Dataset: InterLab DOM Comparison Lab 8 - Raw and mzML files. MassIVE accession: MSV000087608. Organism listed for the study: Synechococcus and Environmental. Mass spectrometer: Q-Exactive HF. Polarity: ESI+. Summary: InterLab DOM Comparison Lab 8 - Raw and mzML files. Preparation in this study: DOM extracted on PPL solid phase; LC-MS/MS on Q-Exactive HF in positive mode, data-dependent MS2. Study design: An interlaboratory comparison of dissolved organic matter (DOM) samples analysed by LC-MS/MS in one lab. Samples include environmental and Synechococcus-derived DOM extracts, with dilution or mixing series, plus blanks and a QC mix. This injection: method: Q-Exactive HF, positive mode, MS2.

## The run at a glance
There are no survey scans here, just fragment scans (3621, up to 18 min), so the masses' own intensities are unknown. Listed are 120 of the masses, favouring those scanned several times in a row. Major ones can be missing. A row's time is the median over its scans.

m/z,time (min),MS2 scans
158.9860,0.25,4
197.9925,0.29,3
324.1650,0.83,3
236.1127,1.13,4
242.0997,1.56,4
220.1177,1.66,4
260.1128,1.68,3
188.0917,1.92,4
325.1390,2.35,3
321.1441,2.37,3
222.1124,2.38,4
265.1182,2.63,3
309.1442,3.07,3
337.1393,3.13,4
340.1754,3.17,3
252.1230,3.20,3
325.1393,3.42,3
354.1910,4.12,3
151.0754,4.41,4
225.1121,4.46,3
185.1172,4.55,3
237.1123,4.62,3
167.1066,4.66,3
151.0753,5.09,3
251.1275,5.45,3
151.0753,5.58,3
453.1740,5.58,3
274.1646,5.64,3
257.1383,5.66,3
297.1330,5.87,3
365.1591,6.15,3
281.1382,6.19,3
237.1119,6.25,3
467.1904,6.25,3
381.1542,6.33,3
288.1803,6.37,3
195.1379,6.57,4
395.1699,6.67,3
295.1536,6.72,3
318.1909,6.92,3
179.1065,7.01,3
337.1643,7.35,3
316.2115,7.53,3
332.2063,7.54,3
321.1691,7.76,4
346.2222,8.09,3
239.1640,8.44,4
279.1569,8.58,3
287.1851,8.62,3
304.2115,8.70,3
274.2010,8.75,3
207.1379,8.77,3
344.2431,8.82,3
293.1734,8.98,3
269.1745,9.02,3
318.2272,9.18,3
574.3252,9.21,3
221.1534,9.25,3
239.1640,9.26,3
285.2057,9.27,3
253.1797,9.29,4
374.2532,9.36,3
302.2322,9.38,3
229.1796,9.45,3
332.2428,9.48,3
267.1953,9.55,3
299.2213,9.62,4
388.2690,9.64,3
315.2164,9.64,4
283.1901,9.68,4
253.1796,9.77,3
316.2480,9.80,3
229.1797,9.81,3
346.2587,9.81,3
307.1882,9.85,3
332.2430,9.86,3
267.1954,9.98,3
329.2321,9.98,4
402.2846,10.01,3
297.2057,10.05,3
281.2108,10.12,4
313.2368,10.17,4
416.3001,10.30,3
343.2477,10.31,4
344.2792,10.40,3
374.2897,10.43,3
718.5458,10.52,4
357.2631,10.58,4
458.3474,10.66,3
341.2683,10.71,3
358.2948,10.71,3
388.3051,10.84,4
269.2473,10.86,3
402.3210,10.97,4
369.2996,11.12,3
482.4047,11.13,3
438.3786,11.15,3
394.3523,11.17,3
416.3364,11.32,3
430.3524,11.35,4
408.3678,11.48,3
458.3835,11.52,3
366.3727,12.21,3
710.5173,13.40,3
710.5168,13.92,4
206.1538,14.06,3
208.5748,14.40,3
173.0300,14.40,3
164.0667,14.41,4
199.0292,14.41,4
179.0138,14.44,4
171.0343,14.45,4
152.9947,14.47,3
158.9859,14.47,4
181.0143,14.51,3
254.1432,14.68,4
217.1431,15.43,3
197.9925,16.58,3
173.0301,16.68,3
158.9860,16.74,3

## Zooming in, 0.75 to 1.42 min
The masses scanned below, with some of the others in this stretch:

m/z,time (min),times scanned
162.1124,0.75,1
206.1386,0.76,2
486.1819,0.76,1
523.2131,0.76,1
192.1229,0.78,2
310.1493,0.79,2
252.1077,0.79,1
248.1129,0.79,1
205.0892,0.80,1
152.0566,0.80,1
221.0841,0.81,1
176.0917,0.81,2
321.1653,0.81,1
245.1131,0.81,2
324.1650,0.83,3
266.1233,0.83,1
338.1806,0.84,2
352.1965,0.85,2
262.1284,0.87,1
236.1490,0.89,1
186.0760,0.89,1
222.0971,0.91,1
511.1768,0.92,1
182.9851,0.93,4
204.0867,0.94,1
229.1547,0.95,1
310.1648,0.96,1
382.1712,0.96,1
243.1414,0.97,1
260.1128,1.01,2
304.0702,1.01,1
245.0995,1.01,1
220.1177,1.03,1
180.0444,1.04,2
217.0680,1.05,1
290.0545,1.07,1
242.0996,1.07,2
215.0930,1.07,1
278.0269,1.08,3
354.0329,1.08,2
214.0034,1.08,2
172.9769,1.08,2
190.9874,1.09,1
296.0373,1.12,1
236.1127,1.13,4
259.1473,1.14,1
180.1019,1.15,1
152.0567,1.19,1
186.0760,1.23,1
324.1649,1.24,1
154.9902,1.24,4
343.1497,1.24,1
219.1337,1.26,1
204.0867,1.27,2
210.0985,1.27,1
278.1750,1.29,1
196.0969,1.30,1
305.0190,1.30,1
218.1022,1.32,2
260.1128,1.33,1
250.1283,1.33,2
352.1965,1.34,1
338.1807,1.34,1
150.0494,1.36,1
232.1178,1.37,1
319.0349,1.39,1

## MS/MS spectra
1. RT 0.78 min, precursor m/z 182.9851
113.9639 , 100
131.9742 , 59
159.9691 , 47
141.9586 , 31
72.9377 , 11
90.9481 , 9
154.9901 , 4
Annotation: Reads as inorganic or metal-containing ion. Estimated probability 0.80.

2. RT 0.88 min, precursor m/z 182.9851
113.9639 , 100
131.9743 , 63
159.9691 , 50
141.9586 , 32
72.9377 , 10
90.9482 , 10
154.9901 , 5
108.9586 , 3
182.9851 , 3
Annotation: Reads as inorganic or metal-containing ion. Estimated probability 0.80.

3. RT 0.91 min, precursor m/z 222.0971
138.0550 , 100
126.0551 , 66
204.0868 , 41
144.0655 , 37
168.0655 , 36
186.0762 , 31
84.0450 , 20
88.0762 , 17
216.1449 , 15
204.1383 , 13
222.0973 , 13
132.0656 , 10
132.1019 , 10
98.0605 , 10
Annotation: Ion C8H16NO6+, likely [M+H]+ of C8H15NO6; structure open. Estimated probability 0.97.
Assigned peaks: 84.0450 C4H6NO+ loss of C4H10O5; 88.0762 C4H10NO+ loss of C4H6O5; 98.0605 C5H8NO+ loss of C3H8O5; 126.0551 C6H8NO2+; 132.0656 C5H10NO3+ loss of C3H6O3; 132.1019 C6H14NO2+ loss of C2H2O4; 138.0550 C7H8NO2+; 144.0655 C6H10NO3+ loss of C2H6O3; 168.0655 C8H10NO3+ loss of 3 H2O; 186.0762 C8H12NO4+ loss of 2 H2O; 204.0868 C8H14NO5+ loss of H2O; 222.0973 precursor

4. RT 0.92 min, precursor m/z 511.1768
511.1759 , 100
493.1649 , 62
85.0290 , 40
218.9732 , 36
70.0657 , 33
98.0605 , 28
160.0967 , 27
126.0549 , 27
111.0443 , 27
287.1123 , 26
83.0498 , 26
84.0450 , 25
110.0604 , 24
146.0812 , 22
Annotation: Tentative composition C19H31N2O14+. Estimated probability 0.60.
Ranked candidates for C19H32N2O15 [M+H-H2O]+: alpha-Neup5Gc-(2->6)-GalpNAc, CC(=O)NC1C(O)OC(COC2(C(=O)O)CC(O)C(NC(=O)CO)C(C(O)C(O)CO)O2)C(O)C1O, p=29%; not listed, p=71%
Assigned peaks: 70.0657 C4H8N+; 83.0498 C5H7O+; 84.0450 C4H6NO+; 85.0290 C4H5O2+; 98.0605 C5H8NO+; 110.0604 C6H8NO+; 111.0443 C6H7O2+; 126.0549 C6H8NO2+; 146.0812 C6H12NO3+; 160.0967 C7H14NO3+; 287.1123 C13H19O7+; 511.1759 precursor

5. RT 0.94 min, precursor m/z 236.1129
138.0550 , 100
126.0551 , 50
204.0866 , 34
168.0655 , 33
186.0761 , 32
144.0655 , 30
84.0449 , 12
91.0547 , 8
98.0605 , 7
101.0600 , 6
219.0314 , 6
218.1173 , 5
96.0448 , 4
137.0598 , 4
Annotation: [M+H]+ of C9H17NO6; probably Methyl 2-acetamido-2-deoxy-glucopyranoside, COC1OC(CO)C(O)C(O)C1NC(C)=O or a near isomer. Estimated probability 0.76. Class: Organooxygen compounds.
Assigned peaks: 84.0449 C4H6NO+ loss of C5H12O5; 91.0547 C7H7+; 96.0448 C5H6NO+; 98.0605 C5H8NO+ loss of C4H10O5; 101.0600 C5H9O2+ loss of C4H9NO4; 126.0551 C6H8NO2+; 137.0598 C8H9O2+; 138.0550 C7H8NO2+; 144.0655 C6H10NO3+ loss of C3H8O3; 168.0655 C8H10NO3+; 186.0761 C8H12NO4+; 204.0866 C8H14NO5+ loss of CH4O

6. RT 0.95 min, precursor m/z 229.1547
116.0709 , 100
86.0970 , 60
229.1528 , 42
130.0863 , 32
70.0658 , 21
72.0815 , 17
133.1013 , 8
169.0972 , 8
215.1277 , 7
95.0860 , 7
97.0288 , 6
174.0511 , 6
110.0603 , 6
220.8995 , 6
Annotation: Ion C11H21N2O3+, likely [M+H]+ of C11H20N2O3; structure open. Estimated probability 0.99.
Ranked candidates for C11H20N2O3 [M+H]+: Leucylproline, CC(C)CC(N)C(=O)N1CCCC1C(=O)O, p=15%; H-Ile-Pro-OH, CCC(C)C(N)C(=O)N1CCCC1C(=O)O, p=4%; not listed, p=81%
Assigned peaks: 70.0658 C4H8N+ loss of C7H13NO3; 72.0815 C4H10N+ loss of C7H11NO3; 86.0970 C5H12N+ loss of C6H9NO3; 95.0860 C7H11+ loss of C4H10N2O3; 97.0288 C5H5O2+ loss of C6H16N2O; 110.0603 C6H8NO+ loss of C5H13NO2; 116.0709 C5H10NO2+ loss of C6H11NO; 130.0863 C6H12NO2+ loss of C5H9NO; 133.1013 C10H13+; 169.0972 C8H13N2O2+ loss of C3H8O; 229.1528 precursor

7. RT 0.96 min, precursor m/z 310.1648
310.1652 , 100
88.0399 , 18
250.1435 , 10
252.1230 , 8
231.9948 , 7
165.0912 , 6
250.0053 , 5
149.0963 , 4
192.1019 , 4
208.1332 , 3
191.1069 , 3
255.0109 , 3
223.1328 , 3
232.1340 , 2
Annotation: Level 4: C16H24NO5+.
Assigned peaks: 88.0399 C3H6NO2+; 149.0963 C10H13O+ loss of C6H11NO4; 165.0912 C10H13O2+ loss of C6H11NO3; 191.1069 C12H15O2+ loss of C4H9NO3; 192.1019 C11H14NO2+ loss of C5H10O3; 208.1332 C12H18NO2+ loss of C4H6O3; 223.1328 C13H19O3+ loss of C3H5NO2; 232.1340 C14H18NO2+ loss of C2H6O3; 250.1435 C14H20NO3+ loss of C2H4O2; 252.1230 C13H18NO4+ loss of C3H6O; 310.1652 precursor

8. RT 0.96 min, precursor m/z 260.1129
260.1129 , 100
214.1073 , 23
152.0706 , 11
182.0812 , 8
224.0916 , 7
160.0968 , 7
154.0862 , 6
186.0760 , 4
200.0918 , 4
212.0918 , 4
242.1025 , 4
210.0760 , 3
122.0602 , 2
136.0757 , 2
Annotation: Ion C11H18NO6+, likely [M+H]+ of C11H17NO6; structure open. Estimated probability 0.97. Class: Carboxylic acids and derivatives.
Assigned peaks: 122.0602 C7H8NO+ loss of C4H10O5; 136.0757 C8H10NO+ loss of C3H8O5; 152.0706 C8H10NO2+ loss of C3H8O4; 154.0862 C8H12NO2+ loss of C3H6O4; 160.0968 C7H14NO3+ loss of C4H4O3; 182.0812 C9H12NO3+ loss of C2H6O3; 186.0760 C8H12NO4+ loss of C3H6O2; 200.0918 C9H14NO4+ loss of C2H4O2; 210.0760 C10H12NO4+; 212.0918 C10H14NO4+ loss of CH4O2; 214.1073 C10H16NO4+ loss of CH2O2; 224.0916 C11H14NO4+ loss of 2 H2O; 242.1025 C11H16NO5+ loss of H2O; 260.1129 precursor

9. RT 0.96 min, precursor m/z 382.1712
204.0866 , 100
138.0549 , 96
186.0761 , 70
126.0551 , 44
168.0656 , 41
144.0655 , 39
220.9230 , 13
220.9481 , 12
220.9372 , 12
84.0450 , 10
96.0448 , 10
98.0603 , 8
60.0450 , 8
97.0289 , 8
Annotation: Ion C15H28NO10+, likely [M+H]+ of C15H27NO10; structure open. Estimated probability 0.97. Class: Organooxygen compounds.
Assigned peaks: 60.0450 C2H6NO+; 84.0450 C4H6NO+; 96.0448 C5H6NO+; 97.0289 C5H5O2+; 98.0603 C5H8NO+; 126.0551 C6H8NO2+; 138.0549 C7H8NO2+; 144.0655 C6H10NO3+; 168.0656 C8H10NO3+; 186.0761 C8H12NO4+ loss of C7H16O6; 204.0866 C8H14NO5+ loss of C7H14O5

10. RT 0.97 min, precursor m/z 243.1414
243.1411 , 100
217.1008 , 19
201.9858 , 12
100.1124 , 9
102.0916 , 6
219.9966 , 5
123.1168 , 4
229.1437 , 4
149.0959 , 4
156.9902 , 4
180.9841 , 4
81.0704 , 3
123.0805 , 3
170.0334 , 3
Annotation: By mass alone: 123.1168 C9H15+, 123.0805 C8H11O+, 102.0916 C5H12NO+, 81.0704 C6H9+.

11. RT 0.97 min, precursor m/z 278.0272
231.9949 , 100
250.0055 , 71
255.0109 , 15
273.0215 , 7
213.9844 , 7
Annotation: Reads as metal adduct ion. Estimated probability 0.59.

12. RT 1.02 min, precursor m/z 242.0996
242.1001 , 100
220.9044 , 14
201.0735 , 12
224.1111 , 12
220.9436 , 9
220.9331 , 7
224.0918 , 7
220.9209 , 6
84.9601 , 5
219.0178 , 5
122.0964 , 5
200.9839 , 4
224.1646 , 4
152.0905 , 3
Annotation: The ion is C9H17NNaO5+. Another ion of the same compound would help confirm this.

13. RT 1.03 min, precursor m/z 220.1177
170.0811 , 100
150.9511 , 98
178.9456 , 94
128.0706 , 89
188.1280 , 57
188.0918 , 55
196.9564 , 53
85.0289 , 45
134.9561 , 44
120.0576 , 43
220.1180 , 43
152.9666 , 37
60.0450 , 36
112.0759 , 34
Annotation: Ion C9H18NO5+, likely [M+H]+ of C9H17NO5; structure open. Estimated probability 0.86. Class: Organooxygen compounds.
Assigned peaks: 60.0450 C2H6NO+ loss of C7H12O4; 85.0289 C4H5O2+ loss of C5H13NO3; 112.0759 C6H10NO+ loss of C3H8O4; 120.0576 C8H8O+•; 128.0706 C6H10NO2+ loss of C3H8O3; 170.0811 C8H12NO3+; 188.0918 C8H14NO4+ loss of CH4O; 220.1180 precursor

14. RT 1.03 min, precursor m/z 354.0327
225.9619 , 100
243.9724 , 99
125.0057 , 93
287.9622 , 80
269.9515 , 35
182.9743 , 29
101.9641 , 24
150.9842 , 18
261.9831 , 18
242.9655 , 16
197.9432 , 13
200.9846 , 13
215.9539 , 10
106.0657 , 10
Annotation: Reads as inorganic or metal-containing ion. Estimated probability 0.80.

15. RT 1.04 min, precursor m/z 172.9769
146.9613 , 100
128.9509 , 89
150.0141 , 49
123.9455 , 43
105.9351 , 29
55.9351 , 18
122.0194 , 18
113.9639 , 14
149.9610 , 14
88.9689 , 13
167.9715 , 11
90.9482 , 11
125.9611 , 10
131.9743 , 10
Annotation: Reads as inorganic or metal-containing ion. Estimated probability 0.80.

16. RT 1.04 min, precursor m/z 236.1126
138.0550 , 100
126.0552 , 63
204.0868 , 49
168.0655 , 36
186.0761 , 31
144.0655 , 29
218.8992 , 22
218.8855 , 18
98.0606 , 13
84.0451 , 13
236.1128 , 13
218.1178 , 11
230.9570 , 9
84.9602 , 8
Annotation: [M+H]+ of C9H17NO6; probably Methyl 2-acetamido-2-deoxy-glucopyranoside, COC1OC(CO)C(O)C(O)C1NC(C)=O or a near isomer. Estimated probability 0.74. Class: Organooxygen compounds.
Assigned peaks: 84.0451 C4H6NO+ loss of C5H12O5; 98.0606 C5H8NO+ loss of C4H10O5; 126.0552 C6H8NO2+; 138.0550 C7H8NO2+; 144.0655 C6H10NO3+ loss of C3H8O3; 168.0655 C8H10NO3+; 186.0761 C8H12NO4+; 204.0868 C8H14NO5+ loss of CH4O; 236.1128 precursor

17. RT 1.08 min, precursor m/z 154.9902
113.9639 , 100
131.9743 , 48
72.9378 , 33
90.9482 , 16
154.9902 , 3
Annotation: Reads as inorganic or metal-containing ion. Estimated probability 0.80.

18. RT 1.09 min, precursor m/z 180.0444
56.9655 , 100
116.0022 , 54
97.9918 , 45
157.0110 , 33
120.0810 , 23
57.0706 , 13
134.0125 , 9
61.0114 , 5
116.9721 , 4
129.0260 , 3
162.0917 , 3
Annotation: Likely calcium adduct ion: CaC6H10N3O+. Estimated probability 0.77.

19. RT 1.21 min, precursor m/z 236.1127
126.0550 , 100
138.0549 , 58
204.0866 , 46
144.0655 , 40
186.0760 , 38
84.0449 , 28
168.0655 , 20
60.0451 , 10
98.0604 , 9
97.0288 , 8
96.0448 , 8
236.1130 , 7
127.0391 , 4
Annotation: [M+H]+ of C9H17NO6; probably Methyl 2-acetamido-2-deoxy-glucopyranoside, COC1OC(CO)C(O)C(O)C1NC(C)=O or a near isomer. Estimated probability 0.77.
Assigned peaks: 60.0451 C2H6NO+ loss of C7H12O5; 84.0449 C4H6NO+ loss of C5H12O5; 96.0448 C5H6NO+; 97.0288 C5H5O2+; 98.0604 C5H8NO+ loss of C4H10O5; 126.0550 C6H8NO2+; 138.0549 C7H8NO2+; 144.0655 C6H10NO3+ loss of C3H8O3; 168.0655 C8H10NO3+; 186.0760 C8H12NO4+; 204.0866 C8H14NO5+ loss of CH4O; 236.1130 precursor

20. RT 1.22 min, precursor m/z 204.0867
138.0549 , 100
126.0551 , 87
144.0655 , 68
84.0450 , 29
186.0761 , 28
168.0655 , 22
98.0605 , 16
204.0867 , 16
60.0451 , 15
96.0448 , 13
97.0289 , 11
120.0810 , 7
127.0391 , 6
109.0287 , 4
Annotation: The ion is C8H14NO5+. May be an in-source fragment. Estimated probability 1.00.
Assigned peaks: 60.0451 C2H6NO+ loss of C6H8O4; 84.0450 C4H6NO+ loss of C4H8O4; 96.0448 C5H6NO+ loss of C3H8O4; 97.0289 C5H5O2+ loss of C3H9NO3; 98.0605 C5H8NO+ loss of C3H6O4; 109.0287 C6H5O2+; 126.0551 C6H8NO2+ loss of C2H6O3; 127.0391 C6H7O3+ loss of C2H7NO2; 138.0549 C7H8NO2+; 144.0655 C6H10NO3+ loss of C2H4O2; 168.0655 C8H10NO3+ loss of 2 H2O; 186.0761 C8H12NO4+ loss of H2O; 204.0867 precursor

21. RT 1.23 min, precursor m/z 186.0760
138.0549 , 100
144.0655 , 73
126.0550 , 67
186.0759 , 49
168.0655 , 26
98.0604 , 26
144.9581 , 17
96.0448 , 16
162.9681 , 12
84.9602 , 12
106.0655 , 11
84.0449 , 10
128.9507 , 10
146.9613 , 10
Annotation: The ion is C8H12NO4+. Estimated probability 1.00. Class: Organooxygen compounds. May be an in-source fragment.
Assigned peaks: 84.0449 C4H6NO+ loss of C4H6O3; 96.0448 C5H6NO+ loss of C3H6O3; 98.0604 C5H8NO+ loss of C3H4O3; 106.0655 C7H8N+ loss of CH4O4; 126.0550 C6H8NO2+ loss of C2H4O2; 138.0549 C7H8NO2+ loss of CH4O2; 144.0655 C6H10NO3+ loss of C2H2O; 168.0655 C8H10NO3+ loss of H2O; 186.0759 precursor

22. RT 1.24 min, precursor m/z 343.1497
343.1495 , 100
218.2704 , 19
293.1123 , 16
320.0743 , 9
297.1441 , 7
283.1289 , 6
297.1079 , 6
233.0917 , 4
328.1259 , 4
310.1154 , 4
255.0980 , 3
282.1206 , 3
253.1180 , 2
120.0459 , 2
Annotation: The ion is C15H23N2O7+. This scan alone may not settle the call.

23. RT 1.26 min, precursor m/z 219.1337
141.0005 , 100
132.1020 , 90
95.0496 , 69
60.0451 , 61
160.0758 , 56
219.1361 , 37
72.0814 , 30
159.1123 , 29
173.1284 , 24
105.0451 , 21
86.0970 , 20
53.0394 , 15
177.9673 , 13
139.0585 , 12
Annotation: Ion C9H19N2O4+, likely [M+H]+ of C9H18N2O4; structure open. Estimated probability 0.99. Class: Carboxylic acids and derivatives.
Assigned peaks: 53.0394 C4H5+ loss of C5H14N2O4; 60.0451 C2H6NO+ loss of C7H13NO3; 72.0814 C4H10N+ loss of C5H9NO4; 86.0970 C5H12N+ loss of C4H7NO4; 95.0496 C6H7O+; 105.0451 C6H5N2+; 132.1020 C6H14NO2+ loss of C3H5NO2; 159.1123 C7H15N2O2+ loss of C2H4O2; 173.1284 C8H17N2O2+ loss of CH2O2; 219.1361 precursor

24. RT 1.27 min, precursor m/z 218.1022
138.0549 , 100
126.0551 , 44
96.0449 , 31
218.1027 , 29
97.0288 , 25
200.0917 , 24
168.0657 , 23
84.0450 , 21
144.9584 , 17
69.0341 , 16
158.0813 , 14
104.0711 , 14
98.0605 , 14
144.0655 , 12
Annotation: The ion is C9H16NO5+. Estimated probability 1.00. Class: Organooxygen compounds. May be an in-source fragment.
Assigned peaks: 69.0341 C4H5O+ loss of C5H11NO4; 84.0450 C4H6NO+ loss of C5H10O4; 96.0449 C5H6NO+ loss of C4H10O4; 97.0288 C5H5O2+ loss of C4H11NO3; 98.0605 C5H8NO+ loss of C4H8O4; 104.0711 C4H10NO2+ loss of C5H6O3; 126.0551 C6H8NO2+ loss of C3H8O3; 138.0549 C7H8NO2+; 144.0655 C6H10NO3+ loss of C3H6O2; 158.0813 C7H12NO3+ loss of C2H4O2; 168.0657 C8H10NO3+; 200.0917 C9H14NO4+ loss of H2O; 218.1027 precursor

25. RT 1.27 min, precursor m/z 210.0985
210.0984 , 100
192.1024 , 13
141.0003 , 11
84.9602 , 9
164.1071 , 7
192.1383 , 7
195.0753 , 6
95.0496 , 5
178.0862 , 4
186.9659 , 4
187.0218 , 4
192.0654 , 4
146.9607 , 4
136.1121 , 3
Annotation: Tentative composition C8H12N5O2+. The call may need more than this one scan.

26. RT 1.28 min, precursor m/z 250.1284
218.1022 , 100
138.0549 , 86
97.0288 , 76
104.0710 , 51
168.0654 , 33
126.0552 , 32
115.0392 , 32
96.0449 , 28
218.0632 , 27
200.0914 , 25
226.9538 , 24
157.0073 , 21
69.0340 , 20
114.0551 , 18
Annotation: Ion C10H20NO6+, likely [M+H]+ of C10H19NO6; structure open. Estimated probability 0.80. Class: Organooxygen compounds.
Ranked candidates for C10H19NO6 [M+H]+: COC1OC(CO)C(O)C(OC)C1NC(C)=O, p=18%; CCOC1OC(CO)C(O)C(O)C1NC(C)=O, p=12%; COCC1OC(O)C(NC(C)=O)C(OC)C1O, p=11%; not listed, p=59%
Assigned peaks: 69.0340 C4H5O+ loss of C6H15NO5; 96.0449 C5H6NO+; 97.0288 C5H5O2+; 104.0710 C4H10NO2+ loss of C6H10O4; 114.0551 C5H8NO2+ loss of C5H12O4; 115.0392 C5H7O3+ loss of C5H13NO3; 126.0552 C6H8NO2+; 138.0549 C7H8NO2+; 168.0654 C8H10NO3+; 200.0914 C9H14NO4+; 218.1022 C9H16NO5+ loss of CH4O

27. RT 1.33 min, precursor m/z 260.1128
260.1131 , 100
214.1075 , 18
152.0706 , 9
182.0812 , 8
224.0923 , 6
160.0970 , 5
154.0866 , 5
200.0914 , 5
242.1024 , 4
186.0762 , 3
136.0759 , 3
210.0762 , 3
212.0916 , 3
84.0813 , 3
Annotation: Ion C11H18NO6+, likely [M+H]+ of C11H17NO6; structure open. Estimated probability 0.92. Class: Carboxylic acids and derivatives.
Assigned peaks: 84.0813 C5H10N+ loss of C6H8O6; 136.0759 C8H10NO+ loss of C3H8O5; 152.0706 C8H10NO2+ loss of C3H8O4; 154.0866 C8H12NO2+ loss of C3H6O4; 160.0970 C7H14NO3+ loss of C4H4O3; 182.0812 C9H12NO3+ loss of C2H6O3; 186.0762 C8H12NO4+ loss of C3H6O2; 200.0914 C9H14NO4+ loss of C2H4O2; 210.0762 C10H12NO4+; 212.0916 C10H14NO4+ loss of CH4O2; 214.1075 C10H16NO4+ loss of CH2O2; 224.0923 C11H14NO4+ loss of 2 H2O; 242.1024 C11H16NO5+ loss of H2O; 260.1131 precursor

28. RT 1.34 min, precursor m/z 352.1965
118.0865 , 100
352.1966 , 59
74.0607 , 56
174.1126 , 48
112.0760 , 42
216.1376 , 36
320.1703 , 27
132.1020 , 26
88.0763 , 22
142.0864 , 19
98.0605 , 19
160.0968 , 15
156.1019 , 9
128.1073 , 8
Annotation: Ion C15H30NO8+, likely [M+H]+ of C15H29NO8; structure open. Estimated probability 0.95.
Assigned peaks: 74.0607 C3H8NO+; 88.0763 C4H10NO+; 98.0605 C5H8NO+; 112.0760 C6H10NO+; 118.0865 C5H12NO2+; 128.1073 C7H14NO+; 132.1020 C6H14NO2+; 142.0864 C7H12NO2+; 156.1019 C8H14NO2+ loss of C7H16O6; 160.0968 C7H14NO3+ loss of C8H16O5; 174.1126 C8H16NO3+ loss of C7H14O5; 320.1703 C14H26NO7+ loss of CH4O; 352.1966 precursor

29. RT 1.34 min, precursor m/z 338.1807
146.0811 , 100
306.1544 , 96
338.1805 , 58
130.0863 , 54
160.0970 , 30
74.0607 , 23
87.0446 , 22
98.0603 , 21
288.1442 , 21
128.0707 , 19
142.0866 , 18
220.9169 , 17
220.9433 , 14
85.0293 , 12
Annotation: Ion C14H28NO8+, likely [M+H]+ of C14H27NO8; structure open. Estimated probability 0.95. Class: Organooxygen compounds.
Assigned peaks: 74.0607 C3H8NO+; 85.0293 C4H5O2+; 87.0446 C4H7O2+; 98.0603 C5H8NO+; 128.0707 C6H10NO2+; 130.0863 C6H12NO2+; 142.0866 C7H12NO2+ loss of C7H16O6; 146.0811 C6H12NO3+ loss of C8H16O5; 160.0970 C7H14NO3+ loss of C7H14O5; 288.1442 C13H22NO6+; 338.1805 precursor

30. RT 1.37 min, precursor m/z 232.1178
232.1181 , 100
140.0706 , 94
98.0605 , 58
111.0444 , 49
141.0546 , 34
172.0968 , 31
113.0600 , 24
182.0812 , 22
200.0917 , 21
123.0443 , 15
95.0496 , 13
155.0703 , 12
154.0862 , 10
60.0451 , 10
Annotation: Appears at about the same time as scan 26, and together they fit one molecule, C10H19NO6, as [M+H]+ there and [M+H-H2O]+ here. So this ion is probably C10H18NO5+.
Assigned peaks: 60.0451 C2H6NO+ loss of C8H12O4; 95.0496 C6H7O+ loss of C4H11NO4; 98.0605 C5H8NO+ loss of C5H10O4; 111.0444 C6H7O2+ loss of C4H11NO3; 113.0600 C6H9O2+ loss of C4H9NO3; 123.0443 C7H7O2+; 140.0706 C7H10NO2+ loss of C3H8O3; 141.0546 C7H9O3+ loss of C3H9NO2; 154.0862 C8H12NO2+ loss of C2H6O3; 155.0703 C8H11O3+ loss of C2H7NO2; 172.0968 C8H14NO3+ loss of C2H4O2; 182.0812 C9H12NO3+; 200.0917 C9H14NO4+ loss of CH4O; 232.1181 precursor

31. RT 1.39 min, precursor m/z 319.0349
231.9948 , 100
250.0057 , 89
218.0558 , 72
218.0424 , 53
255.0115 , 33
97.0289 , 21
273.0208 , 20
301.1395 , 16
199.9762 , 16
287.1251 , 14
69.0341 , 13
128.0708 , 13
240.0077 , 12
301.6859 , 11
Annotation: By mass alone: 128.0708 C6H10NO2+, 97.0289 C5H5O2+, 69.0341 C4H5O+.

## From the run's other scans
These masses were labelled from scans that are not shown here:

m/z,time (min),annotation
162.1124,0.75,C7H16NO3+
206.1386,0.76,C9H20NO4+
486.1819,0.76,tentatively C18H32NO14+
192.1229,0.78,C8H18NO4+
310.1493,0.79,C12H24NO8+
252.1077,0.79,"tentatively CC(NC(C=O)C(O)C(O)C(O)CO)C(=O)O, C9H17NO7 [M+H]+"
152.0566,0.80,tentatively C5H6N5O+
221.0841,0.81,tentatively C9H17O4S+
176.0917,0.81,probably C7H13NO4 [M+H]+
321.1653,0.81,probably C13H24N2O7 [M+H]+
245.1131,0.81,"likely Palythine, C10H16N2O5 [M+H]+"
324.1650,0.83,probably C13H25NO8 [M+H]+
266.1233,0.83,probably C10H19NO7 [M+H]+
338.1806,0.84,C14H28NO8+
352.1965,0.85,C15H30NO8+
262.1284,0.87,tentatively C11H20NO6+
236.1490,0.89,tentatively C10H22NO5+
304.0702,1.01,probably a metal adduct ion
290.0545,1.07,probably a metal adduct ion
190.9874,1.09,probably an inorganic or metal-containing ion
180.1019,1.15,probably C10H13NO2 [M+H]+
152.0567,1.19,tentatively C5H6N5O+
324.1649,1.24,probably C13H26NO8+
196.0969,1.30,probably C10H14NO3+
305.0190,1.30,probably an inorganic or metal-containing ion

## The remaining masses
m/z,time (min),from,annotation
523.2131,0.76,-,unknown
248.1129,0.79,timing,probably [M+H-H2O]+ of the molecule that gives 266.1233 (C10H19NO7)
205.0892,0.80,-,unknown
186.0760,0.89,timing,probably [M+H-2H2O]+ of the molecule that gives 222.0971 (C8H15NO6)
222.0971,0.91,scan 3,probably C8H15NO6 [M+H]+
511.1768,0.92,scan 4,tentatively C19H31N2O14+
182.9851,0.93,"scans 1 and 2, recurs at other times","probably an inorganic or metal-containing ion (perhaps background, or a peak's tail)"
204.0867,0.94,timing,probably [M+H-H2O]+ of the molecule that gives 222.0971 (C8H15NO6)
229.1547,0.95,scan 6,probably C11H20N2O3 [M+H]+
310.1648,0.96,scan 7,C16H24NO5+
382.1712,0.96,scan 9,probably C15H27NO10 [M+H]+
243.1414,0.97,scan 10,unknown
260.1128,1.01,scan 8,probably C11H17NO6 [M+H]+
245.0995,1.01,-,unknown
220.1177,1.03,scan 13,probably C9H17NO5 [M+H]+
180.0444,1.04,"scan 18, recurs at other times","probably a calcium adduct ion (perhaps background, or a peak's tail)"
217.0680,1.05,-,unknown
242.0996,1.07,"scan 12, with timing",probably [M+Na]+ of the molecule that gives 220.1177 (C9H17NO5)
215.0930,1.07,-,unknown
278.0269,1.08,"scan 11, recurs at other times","probably a metal adduct ion (perhaps background, or a peak's tail)"
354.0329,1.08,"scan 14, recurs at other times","probably an inorganic or metal-containing ion (perhaps background, or a peak's tail)"
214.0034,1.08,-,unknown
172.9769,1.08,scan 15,probably an inorganic or metal-containing ion
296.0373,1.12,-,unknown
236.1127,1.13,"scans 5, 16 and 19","likely Methyl 2-acetamido-2-deoxy-glucopyranoside or an isomer, C9H17NO6 [M+H]+"
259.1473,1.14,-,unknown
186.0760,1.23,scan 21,C8H12NO4+
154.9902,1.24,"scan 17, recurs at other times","probably an inorganic or metal-containing ion (perhaps background, or a peak's tail)"
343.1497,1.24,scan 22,probably C15H23N2O7+
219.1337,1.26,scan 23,probably C9H18N2O4 [M+H]+
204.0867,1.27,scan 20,C8H14NO5+
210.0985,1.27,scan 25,tentatively C8H12N5O2+
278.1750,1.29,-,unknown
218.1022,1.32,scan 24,C9H16NO5+
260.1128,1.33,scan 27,probably C11H17NO6 [M+H]+
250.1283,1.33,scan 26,probably C10H19NO6 [M+H]+
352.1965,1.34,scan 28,probably C15H29NO8 [M+H]+
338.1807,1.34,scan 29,probably C14H27NO8 [M+H]+
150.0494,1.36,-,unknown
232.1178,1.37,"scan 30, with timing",probably [M+H-H2O]+ of the molecule that gives 250.1283 (C10H19NO6)
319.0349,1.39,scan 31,unknown

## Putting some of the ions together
- At 0.83 min, 2 masses probably come from one molecule, C10H19NO7: 266.1233 [M+H]+ and 248.1129 [M+H-H2O]+.
- At 0.91 min, 3 masses probably come from one molecule, C8H15NO6: 222.0971 [M+H]+, 204.0867 [M+H-H2O]+ and 186.0760 [M+H-2H2O]+.
- At 1.03 min, 2 masses probably come from one molecule, C9H17NO5: 220.1177 [M+H]+ and 242.0996 [M+Na]+.
- At 1.33 min, 2 masses probably come from one molecule, C10H19NO6: 250.1283 [M+H]+ and 232.1178 [M+H-H2O]+.